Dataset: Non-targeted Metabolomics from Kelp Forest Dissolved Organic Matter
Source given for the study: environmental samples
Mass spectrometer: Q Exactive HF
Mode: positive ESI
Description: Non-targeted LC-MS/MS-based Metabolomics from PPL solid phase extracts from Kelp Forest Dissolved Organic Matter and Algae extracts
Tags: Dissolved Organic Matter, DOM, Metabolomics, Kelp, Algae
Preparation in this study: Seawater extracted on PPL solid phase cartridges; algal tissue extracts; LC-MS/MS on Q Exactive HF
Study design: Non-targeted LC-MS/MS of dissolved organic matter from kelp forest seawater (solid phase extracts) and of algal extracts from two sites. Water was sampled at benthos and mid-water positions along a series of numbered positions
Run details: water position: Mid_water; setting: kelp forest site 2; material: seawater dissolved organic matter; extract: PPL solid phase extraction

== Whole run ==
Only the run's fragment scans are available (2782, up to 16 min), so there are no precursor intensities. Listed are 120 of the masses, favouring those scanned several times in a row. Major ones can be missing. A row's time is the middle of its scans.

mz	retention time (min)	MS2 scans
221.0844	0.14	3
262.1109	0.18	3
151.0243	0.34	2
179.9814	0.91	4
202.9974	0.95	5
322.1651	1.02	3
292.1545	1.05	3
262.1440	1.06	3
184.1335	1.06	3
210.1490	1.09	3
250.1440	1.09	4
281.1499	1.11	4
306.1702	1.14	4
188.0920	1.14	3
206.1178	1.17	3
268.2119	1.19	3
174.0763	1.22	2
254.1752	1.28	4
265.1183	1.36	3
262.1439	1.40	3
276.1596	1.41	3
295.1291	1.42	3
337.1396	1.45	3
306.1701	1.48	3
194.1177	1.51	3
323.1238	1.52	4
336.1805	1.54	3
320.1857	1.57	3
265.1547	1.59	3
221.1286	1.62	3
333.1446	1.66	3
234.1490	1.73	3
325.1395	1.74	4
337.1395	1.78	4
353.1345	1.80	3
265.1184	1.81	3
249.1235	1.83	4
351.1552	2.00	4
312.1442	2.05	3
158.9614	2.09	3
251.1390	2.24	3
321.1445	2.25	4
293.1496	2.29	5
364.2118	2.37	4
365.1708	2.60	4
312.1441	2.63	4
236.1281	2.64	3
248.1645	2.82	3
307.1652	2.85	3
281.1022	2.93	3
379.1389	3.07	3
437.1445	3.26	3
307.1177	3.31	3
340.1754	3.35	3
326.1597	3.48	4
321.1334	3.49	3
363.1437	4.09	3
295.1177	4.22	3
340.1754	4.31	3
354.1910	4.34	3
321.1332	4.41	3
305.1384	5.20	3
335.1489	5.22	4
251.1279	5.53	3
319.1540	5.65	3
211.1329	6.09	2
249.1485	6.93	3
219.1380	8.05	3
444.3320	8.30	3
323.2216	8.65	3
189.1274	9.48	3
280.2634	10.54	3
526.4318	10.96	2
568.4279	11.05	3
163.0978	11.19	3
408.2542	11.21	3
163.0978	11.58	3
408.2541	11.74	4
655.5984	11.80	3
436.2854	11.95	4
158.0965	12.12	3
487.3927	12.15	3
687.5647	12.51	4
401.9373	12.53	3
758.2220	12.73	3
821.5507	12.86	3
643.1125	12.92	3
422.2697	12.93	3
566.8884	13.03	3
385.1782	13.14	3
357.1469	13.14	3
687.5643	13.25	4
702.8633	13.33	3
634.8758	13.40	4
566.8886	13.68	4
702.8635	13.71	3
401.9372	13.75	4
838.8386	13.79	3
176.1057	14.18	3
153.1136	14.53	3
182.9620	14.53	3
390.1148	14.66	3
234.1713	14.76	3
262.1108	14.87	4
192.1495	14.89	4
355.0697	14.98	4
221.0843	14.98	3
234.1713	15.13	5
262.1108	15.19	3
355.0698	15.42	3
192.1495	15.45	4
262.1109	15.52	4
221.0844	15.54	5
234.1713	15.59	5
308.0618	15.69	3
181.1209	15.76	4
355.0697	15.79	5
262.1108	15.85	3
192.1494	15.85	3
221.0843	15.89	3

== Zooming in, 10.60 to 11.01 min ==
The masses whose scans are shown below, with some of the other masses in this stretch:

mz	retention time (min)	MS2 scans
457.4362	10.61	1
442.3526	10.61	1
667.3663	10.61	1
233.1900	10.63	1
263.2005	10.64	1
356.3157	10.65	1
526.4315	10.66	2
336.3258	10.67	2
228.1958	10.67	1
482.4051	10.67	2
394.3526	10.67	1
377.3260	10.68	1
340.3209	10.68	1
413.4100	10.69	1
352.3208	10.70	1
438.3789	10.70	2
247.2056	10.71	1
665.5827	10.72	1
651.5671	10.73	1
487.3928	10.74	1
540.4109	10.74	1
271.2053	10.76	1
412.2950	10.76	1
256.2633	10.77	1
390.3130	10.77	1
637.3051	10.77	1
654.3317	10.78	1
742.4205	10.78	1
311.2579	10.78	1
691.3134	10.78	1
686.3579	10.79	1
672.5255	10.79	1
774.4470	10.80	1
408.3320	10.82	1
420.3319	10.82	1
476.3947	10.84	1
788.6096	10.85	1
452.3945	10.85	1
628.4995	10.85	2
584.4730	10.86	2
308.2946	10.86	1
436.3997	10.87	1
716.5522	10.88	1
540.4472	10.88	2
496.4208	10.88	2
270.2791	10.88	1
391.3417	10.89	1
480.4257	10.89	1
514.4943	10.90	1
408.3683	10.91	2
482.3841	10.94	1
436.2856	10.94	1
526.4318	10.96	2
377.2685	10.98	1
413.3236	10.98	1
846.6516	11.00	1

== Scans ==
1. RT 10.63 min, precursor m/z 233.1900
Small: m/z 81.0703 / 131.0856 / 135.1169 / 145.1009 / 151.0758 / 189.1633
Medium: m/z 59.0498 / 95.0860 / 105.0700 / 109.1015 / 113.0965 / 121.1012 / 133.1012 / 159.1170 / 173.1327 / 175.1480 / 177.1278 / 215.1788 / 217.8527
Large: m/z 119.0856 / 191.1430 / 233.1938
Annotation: Losses from the precursor: C3H6 to 191.1430, C4H8 to 177.1278. Small ions: 173.1327 C13H17+, 121.1012 C9H13+, 119.0856 C9H11+, 113.0965 C7H13O+, 95.0860 C7H11+.

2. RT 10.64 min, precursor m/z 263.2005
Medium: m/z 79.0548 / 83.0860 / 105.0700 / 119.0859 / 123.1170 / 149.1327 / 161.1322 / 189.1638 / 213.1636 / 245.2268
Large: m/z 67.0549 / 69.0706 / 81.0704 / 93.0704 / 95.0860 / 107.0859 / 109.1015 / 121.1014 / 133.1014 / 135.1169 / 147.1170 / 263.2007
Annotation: Composition C17H27O2+; not identified further. Confidence 1.00.

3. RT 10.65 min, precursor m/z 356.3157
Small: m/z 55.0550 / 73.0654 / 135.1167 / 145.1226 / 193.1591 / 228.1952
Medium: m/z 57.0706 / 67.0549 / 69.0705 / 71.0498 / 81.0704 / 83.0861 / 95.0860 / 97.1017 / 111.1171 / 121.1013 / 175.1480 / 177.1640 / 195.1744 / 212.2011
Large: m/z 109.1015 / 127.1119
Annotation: Composition C21H42NO3+; not identified further. Confidence 0.94.

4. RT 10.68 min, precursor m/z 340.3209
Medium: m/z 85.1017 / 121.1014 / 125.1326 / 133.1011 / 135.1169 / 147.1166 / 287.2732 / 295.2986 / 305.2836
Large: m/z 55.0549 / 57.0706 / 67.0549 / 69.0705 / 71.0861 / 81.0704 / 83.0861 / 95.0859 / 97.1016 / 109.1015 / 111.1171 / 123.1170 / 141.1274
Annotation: Composition C21H42NO2+; not identified further. Confidence 0.99.

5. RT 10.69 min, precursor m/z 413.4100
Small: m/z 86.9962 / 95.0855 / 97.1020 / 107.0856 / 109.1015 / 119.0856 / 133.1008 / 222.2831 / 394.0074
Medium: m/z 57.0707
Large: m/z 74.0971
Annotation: Small ions: 109.1015 C8H13+, 95.0855 C7H11+, 74.0971 C4H12N+. Ranked ion formulas (unconfirmed): C25H53N2O2+ 0.64. Top candidate: [M+H]+ of C25H52N2O2.

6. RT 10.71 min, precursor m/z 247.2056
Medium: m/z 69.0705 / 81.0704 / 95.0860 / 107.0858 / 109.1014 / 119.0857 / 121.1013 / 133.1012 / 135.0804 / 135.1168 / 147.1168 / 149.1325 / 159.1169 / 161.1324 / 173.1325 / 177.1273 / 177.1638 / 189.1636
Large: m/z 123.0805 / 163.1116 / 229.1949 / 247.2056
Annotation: Composition C17H27O+; not identified further. Confidence 1.00.
Possible structures for C17H26O [M+H]+ (probability):
- Acetylcedrene, CC(=O)C1=C(C)C2CC3(C1)C(C)CCC3C2(C)C: 9%
- C=C1CCC23CC1C(C)(C)C2C(C(C)=O)CC3C: 4%
- not listed: 87%

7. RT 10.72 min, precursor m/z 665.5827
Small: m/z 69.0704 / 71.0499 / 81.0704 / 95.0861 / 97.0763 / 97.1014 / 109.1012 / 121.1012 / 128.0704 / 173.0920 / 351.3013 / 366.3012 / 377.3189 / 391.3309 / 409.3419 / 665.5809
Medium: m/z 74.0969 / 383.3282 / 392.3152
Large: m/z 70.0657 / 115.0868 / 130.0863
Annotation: Ion C40H77N2O5+, likely [M+H]+ of C40H76N2O5; structure open. Confidence 0.82.
Possible structures for C40H76N2O5 [M+H]+ (probability):
- CCCCCCCCC=CCCCC(CCCCCCCC(=O)NC(CCCN)C(=O)O)OC(=O)CCCCCCCCCCCC: 19%
- CCCCCCCCC=CCCCCCCCCCC(=O)OC(CCCCCCC)CCCCCCC(=O)NC(CCCN)C(=O)O: 7%
- CCCCCCC=CCCCCCCCC(=O)OC(CCCCCCCCCC)CCCCCCCC(=O)NC(CCCN)C(=O)O: 3%
- CCCCCCCCCC=CCCCCCCCCCC(=O)OC(CCCCCC)CCCCCCC(=O)NC(CCCN)C(=O)O: 3%
- not listed: 68%

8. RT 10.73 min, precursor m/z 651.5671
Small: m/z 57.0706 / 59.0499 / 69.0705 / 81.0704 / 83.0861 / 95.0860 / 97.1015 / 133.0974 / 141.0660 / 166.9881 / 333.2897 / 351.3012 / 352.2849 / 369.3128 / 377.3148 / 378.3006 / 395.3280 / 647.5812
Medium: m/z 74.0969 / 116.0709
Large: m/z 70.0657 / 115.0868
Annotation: Ion C39H75N2O5+, likely [M+H]+ of C39H74N2O5; structure open. Confidence 0.98. Likely class: Carboxylic acids and derivatives.
Possible structures for C39H74N2O5 [M+H]+ (probability):
- CCCCCCCCC=CCCCCCCCC(=O)OC(CCCCCCCCCCCCC)CC(=O)NC(CCCN)C(=O)O (in silico): 12%
- CCCCCCCCC=CCCCCCCCC(=O)OC(CCCCCCCC)CCCCCCC(=O)NC(CCCN)C(=O)O: 8%
- CCCCCCC=CCCCCCCCC(=O)OC(CCCCCCCCC)CCCCCCCC(=O)NC(CCCN)C(=O)O: 5%
- not listed: 75%

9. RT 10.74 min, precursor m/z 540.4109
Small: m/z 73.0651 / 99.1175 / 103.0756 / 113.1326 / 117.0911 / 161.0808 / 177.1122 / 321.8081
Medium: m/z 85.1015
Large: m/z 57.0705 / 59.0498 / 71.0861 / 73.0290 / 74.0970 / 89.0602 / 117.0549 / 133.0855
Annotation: Composition C27H58NO9+; not identified further. Confidence 0.99.

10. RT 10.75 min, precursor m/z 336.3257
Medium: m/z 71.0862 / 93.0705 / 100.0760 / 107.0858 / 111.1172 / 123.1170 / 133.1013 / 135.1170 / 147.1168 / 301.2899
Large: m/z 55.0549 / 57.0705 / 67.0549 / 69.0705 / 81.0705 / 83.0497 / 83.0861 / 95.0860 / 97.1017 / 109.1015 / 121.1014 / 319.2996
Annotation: Composition C22H42NO+; not identified further. Confidence 0.99.

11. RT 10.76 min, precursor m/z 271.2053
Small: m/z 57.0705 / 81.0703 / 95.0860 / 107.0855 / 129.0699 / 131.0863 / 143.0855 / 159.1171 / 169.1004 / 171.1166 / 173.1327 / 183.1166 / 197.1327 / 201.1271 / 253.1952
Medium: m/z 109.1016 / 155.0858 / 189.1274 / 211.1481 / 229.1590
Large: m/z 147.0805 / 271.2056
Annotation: Composition C19H27O+; not identified further. Confidence 1.00.
Possible structures for C19H26O [M+H]+ (probability):
- CC(C)c1ccc2c(c1)C(=O)CC1C(C)CCCC21C (in silico): 7%
- 1,1,4a-trimethyl-7-propan-2-yl-3,4-dihydro-2H-fluoren-9-ol, CC(C)c1ccc2c(c1)C(O)=C1C(C)(C)CCCC12C: 5%
- not listed: 88%

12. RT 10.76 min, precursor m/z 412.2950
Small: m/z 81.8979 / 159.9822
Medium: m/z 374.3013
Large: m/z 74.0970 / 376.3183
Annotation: Losses from the precursor: HCl to 376.3183. Small ions: 74.0970 C4H12N+.

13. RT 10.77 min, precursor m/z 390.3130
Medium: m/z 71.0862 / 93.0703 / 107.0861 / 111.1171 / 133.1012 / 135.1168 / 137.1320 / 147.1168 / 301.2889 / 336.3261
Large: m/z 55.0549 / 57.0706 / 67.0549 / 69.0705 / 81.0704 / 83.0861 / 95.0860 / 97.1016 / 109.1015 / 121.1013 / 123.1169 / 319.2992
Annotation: Small ions: 97.1016 C7H13+, 95.0860 C7H11+, 83.0861 C6H11+, 81.0704 C6H9+, 69.0705 C5H9+. Ranked ion formulas (unconfirmed): C21H45NO3P+ 0.10.

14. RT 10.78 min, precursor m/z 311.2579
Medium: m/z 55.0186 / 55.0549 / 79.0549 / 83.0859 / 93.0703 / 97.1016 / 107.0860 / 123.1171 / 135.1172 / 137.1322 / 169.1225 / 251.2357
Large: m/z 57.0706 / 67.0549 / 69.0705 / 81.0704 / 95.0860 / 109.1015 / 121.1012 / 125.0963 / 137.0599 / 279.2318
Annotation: Composition C19H35O3+; not identified further. Confidence 1.00.

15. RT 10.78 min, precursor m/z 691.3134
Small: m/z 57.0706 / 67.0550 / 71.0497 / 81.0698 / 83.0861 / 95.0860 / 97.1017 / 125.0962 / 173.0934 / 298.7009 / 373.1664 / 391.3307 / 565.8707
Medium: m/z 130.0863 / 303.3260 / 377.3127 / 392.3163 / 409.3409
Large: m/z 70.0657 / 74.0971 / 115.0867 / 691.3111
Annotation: Small ions: 130.0863 C6H12NO2+, 115.0867 C5H11N2O+, 81.0698 C6H9+, 74.0971 C4H12N+, 70.0657 C4H8N+. Often a marker: 70.0657 (proline immonium); isomers are possible.

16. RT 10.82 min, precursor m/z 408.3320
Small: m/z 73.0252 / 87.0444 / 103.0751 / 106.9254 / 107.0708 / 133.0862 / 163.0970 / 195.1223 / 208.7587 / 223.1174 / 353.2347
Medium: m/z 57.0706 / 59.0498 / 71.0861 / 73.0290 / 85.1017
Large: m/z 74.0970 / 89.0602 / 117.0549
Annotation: Composition C21H46NO6+; not identified further. Confidence 0.99.

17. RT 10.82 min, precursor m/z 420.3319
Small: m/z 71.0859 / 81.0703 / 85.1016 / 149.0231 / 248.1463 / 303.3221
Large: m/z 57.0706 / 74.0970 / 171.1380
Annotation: Composition C22H46NO6+; not identified further. Confidence 0.99.

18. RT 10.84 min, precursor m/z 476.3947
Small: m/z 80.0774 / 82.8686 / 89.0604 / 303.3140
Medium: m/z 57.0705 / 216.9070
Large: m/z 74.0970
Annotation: Small ions: 74.0970 C4H12N+. Ranked ion formulas (unconfirmed): C26H54NO6+ 0.51.

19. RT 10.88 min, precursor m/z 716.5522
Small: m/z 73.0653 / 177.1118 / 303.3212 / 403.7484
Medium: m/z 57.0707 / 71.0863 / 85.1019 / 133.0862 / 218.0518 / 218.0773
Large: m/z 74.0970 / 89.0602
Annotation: Composition C36H78NO12+; not identified further. Confidence 0.96. Likely class: Organooxygen compounds.

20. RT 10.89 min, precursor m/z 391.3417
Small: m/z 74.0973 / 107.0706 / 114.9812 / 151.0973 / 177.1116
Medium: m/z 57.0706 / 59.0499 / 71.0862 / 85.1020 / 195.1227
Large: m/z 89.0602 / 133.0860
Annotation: Tentatively 2-[2-[2-(2-tetradecoxyethoxy)ethoxy]ethoxy]ethanol, CCCCCCCCCCCCCCOCCOCCOCCOCCO or a related isomer (C22H46O5, [M+H]+). Confidence 0.65. Likely class: Organooxygen compounds.

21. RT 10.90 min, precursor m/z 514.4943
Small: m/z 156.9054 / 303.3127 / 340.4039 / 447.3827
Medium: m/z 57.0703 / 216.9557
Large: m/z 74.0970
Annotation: Small ions: 74.0970 C4H12N+, 57.0703 C4H9+. Ranked ion formulas (unconfirmed): C30H64N3O3+ 0.20.

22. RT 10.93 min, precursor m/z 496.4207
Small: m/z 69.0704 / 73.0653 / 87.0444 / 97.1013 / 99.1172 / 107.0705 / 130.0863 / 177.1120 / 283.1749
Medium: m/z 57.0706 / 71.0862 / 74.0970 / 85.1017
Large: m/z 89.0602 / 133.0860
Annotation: Composition C26H58NO7+; not identified further. Confidence 0.99.

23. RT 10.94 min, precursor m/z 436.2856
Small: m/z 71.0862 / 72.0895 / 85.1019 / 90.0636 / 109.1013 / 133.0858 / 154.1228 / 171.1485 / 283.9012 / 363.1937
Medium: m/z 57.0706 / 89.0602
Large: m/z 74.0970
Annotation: Small ions: 154.1228 C9H16NO+, 89.0602 C4H9O2+, 74.0970 C4H12N+, 71.0862 C5H11+. Often a marker: 89.0602 (polyethylene glycol unit); isomers are possible. Ranked ion formulas (unconfirmed): C28H38NO3+ 0.37.

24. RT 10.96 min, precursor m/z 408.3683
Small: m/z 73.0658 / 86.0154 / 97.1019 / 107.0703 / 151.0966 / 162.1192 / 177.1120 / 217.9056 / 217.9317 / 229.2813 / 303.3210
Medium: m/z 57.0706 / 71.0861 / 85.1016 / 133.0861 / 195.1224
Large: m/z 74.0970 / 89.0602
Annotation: Elutes with scan 20, and together they fit one molecule, C22H46O5, as [M+H]+ there and [M+NH4]+ here. So this ion is probably C22H50NO5+.

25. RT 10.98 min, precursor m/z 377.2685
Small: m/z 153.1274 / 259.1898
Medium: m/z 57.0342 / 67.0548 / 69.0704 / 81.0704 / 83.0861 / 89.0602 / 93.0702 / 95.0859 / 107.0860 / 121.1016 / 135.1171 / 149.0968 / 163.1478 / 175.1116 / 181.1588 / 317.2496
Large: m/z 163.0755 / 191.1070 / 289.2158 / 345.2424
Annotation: Losses from the precursor: CH4O to 345.2424. Ion C23H37O4+, likely [M+H]+ of C23H36O4; structure open. Confidence 0.94.

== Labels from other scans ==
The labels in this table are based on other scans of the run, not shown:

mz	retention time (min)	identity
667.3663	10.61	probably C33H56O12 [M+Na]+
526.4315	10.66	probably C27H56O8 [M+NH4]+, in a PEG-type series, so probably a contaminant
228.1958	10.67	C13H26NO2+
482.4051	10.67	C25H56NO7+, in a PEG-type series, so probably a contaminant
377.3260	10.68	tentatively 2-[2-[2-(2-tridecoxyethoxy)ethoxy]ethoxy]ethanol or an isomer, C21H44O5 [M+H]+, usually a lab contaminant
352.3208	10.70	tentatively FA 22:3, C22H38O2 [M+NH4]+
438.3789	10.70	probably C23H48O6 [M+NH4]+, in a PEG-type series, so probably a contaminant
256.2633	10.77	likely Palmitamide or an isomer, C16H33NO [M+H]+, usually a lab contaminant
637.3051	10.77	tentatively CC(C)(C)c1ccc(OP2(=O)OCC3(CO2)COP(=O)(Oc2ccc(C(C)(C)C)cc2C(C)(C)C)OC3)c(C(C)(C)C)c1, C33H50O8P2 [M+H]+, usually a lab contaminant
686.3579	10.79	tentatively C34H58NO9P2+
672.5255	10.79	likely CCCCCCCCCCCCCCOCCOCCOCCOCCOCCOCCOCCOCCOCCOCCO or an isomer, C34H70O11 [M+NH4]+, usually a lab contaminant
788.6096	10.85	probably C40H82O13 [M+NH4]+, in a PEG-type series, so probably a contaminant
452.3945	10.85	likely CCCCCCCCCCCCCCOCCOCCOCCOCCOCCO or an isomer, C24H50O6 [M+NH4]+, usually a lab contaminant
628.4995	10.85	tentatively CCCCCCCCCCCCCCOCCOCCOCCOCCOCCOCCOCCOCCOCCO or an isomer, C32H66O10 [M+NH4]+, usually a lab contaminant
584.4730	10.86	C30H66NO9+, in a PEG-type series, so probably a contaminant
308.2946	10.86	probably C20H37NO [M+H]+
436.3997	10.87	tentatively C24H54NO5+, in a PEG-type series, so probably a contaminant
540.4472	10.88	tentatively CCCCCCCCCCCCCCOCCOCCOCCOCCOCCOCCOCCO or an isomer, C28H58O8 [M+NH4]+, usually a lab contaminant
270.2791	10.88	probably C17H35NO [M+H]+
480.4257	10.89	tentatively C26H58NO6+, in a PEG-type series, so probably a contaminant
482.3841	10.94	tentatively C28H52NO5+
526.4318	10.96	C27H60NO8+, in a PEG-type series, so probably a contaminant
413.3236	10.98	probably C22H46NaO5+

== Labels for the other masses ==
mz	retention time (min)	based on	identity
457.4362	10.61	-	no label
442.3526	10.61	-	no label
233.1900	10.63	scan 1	no label
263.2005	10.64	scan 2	C17H27O2+
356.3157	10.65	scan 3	C21H42NO3+
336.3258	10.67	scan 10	C22H42NO+
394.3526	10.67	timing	probably [M+NH4]+ of the molecule that gives 377.3260 (C21H44O5), usually a lab contaminant
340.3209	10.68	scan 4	C21H42NO2+
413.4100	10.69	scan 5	no label
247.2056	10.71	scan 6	C17H27O+
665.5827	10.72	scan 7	probably C40H76N2O5 [M+H]+
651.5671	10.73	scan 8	probably C39H74N2O5 [M+H]+
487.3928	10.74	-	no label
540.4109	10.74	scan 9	C27H58NO9+
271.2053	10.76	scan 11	C19H27O+
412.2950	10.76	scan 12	no label
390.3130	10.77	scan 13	no label
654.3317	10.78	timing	probably [M+NH4]+ of the molecule that gives 637.3051 (C33H50O8P2), usually a lab contaminant
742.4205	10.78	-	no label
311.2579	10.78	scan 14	C19H35O3+
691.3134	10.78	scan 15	no label
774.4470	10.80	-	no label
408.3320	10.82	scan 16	C21H46NO6+
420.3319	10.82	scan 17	C22H46NO6+
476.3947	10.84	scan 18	no label
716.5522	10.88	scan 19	C36H78NO12+, in a PEG-type series, so probably a contaminant
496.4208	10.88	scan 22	C26H58NO7+, in a PEG-type series, so probably a contaminant
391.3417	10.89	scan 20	tentatively 2-[2-[2-(2-tetradecoxyethoxy)ethoxy]ethoxy]ethanol or an isomer, C22H46O5 [M+H]+, usually a lab contaminant
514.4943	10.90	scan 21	no label
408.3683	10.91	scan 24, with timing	probably [M+NH4]+ of the molecule that gives 391.3417 (C22H46O5), usually a lab contaminant
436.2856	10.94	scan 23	no label
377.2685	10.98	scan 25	probably C23H36O4 [M+H]+
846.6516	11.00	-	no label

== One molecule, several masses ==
- At 10.68 min, 2 masses probably come from one molecule, tentatively 2-[2-[2-(2-tridecoxyethoxy)ethoxy]ethoxy]ethanol or an isomer (C21H44O5), usually a lab contaminant: 377.3260 [M+H]+ and 394.3526 [M+NH4]+.
- At 10.77 min, 2 masses probably come from one molecule, tentatively CC(C)(C)c1ccc(OP2(=O)OCC3(CO2)COP(=O)(Oc2ccc(C(C)(C)C)cc2C(C)(C)C)OC3)c(C(C)(C)C)c1 (C33H50O8P2), usually a lab contaminant: 637.3051 [M+H]+ and 654.3317 [M+NH4]+.
- At 10.89 min, 2 masses probably come from one molecule, tentatively 2-[2-[2-(2-tetradecoxyethoxy)ethoxy]ethoxy]ethanol or an isomer (C22H46O5), usually a lab contaminant: 391.3417 [M+H]+ and 408.3683 [M+NH4]+.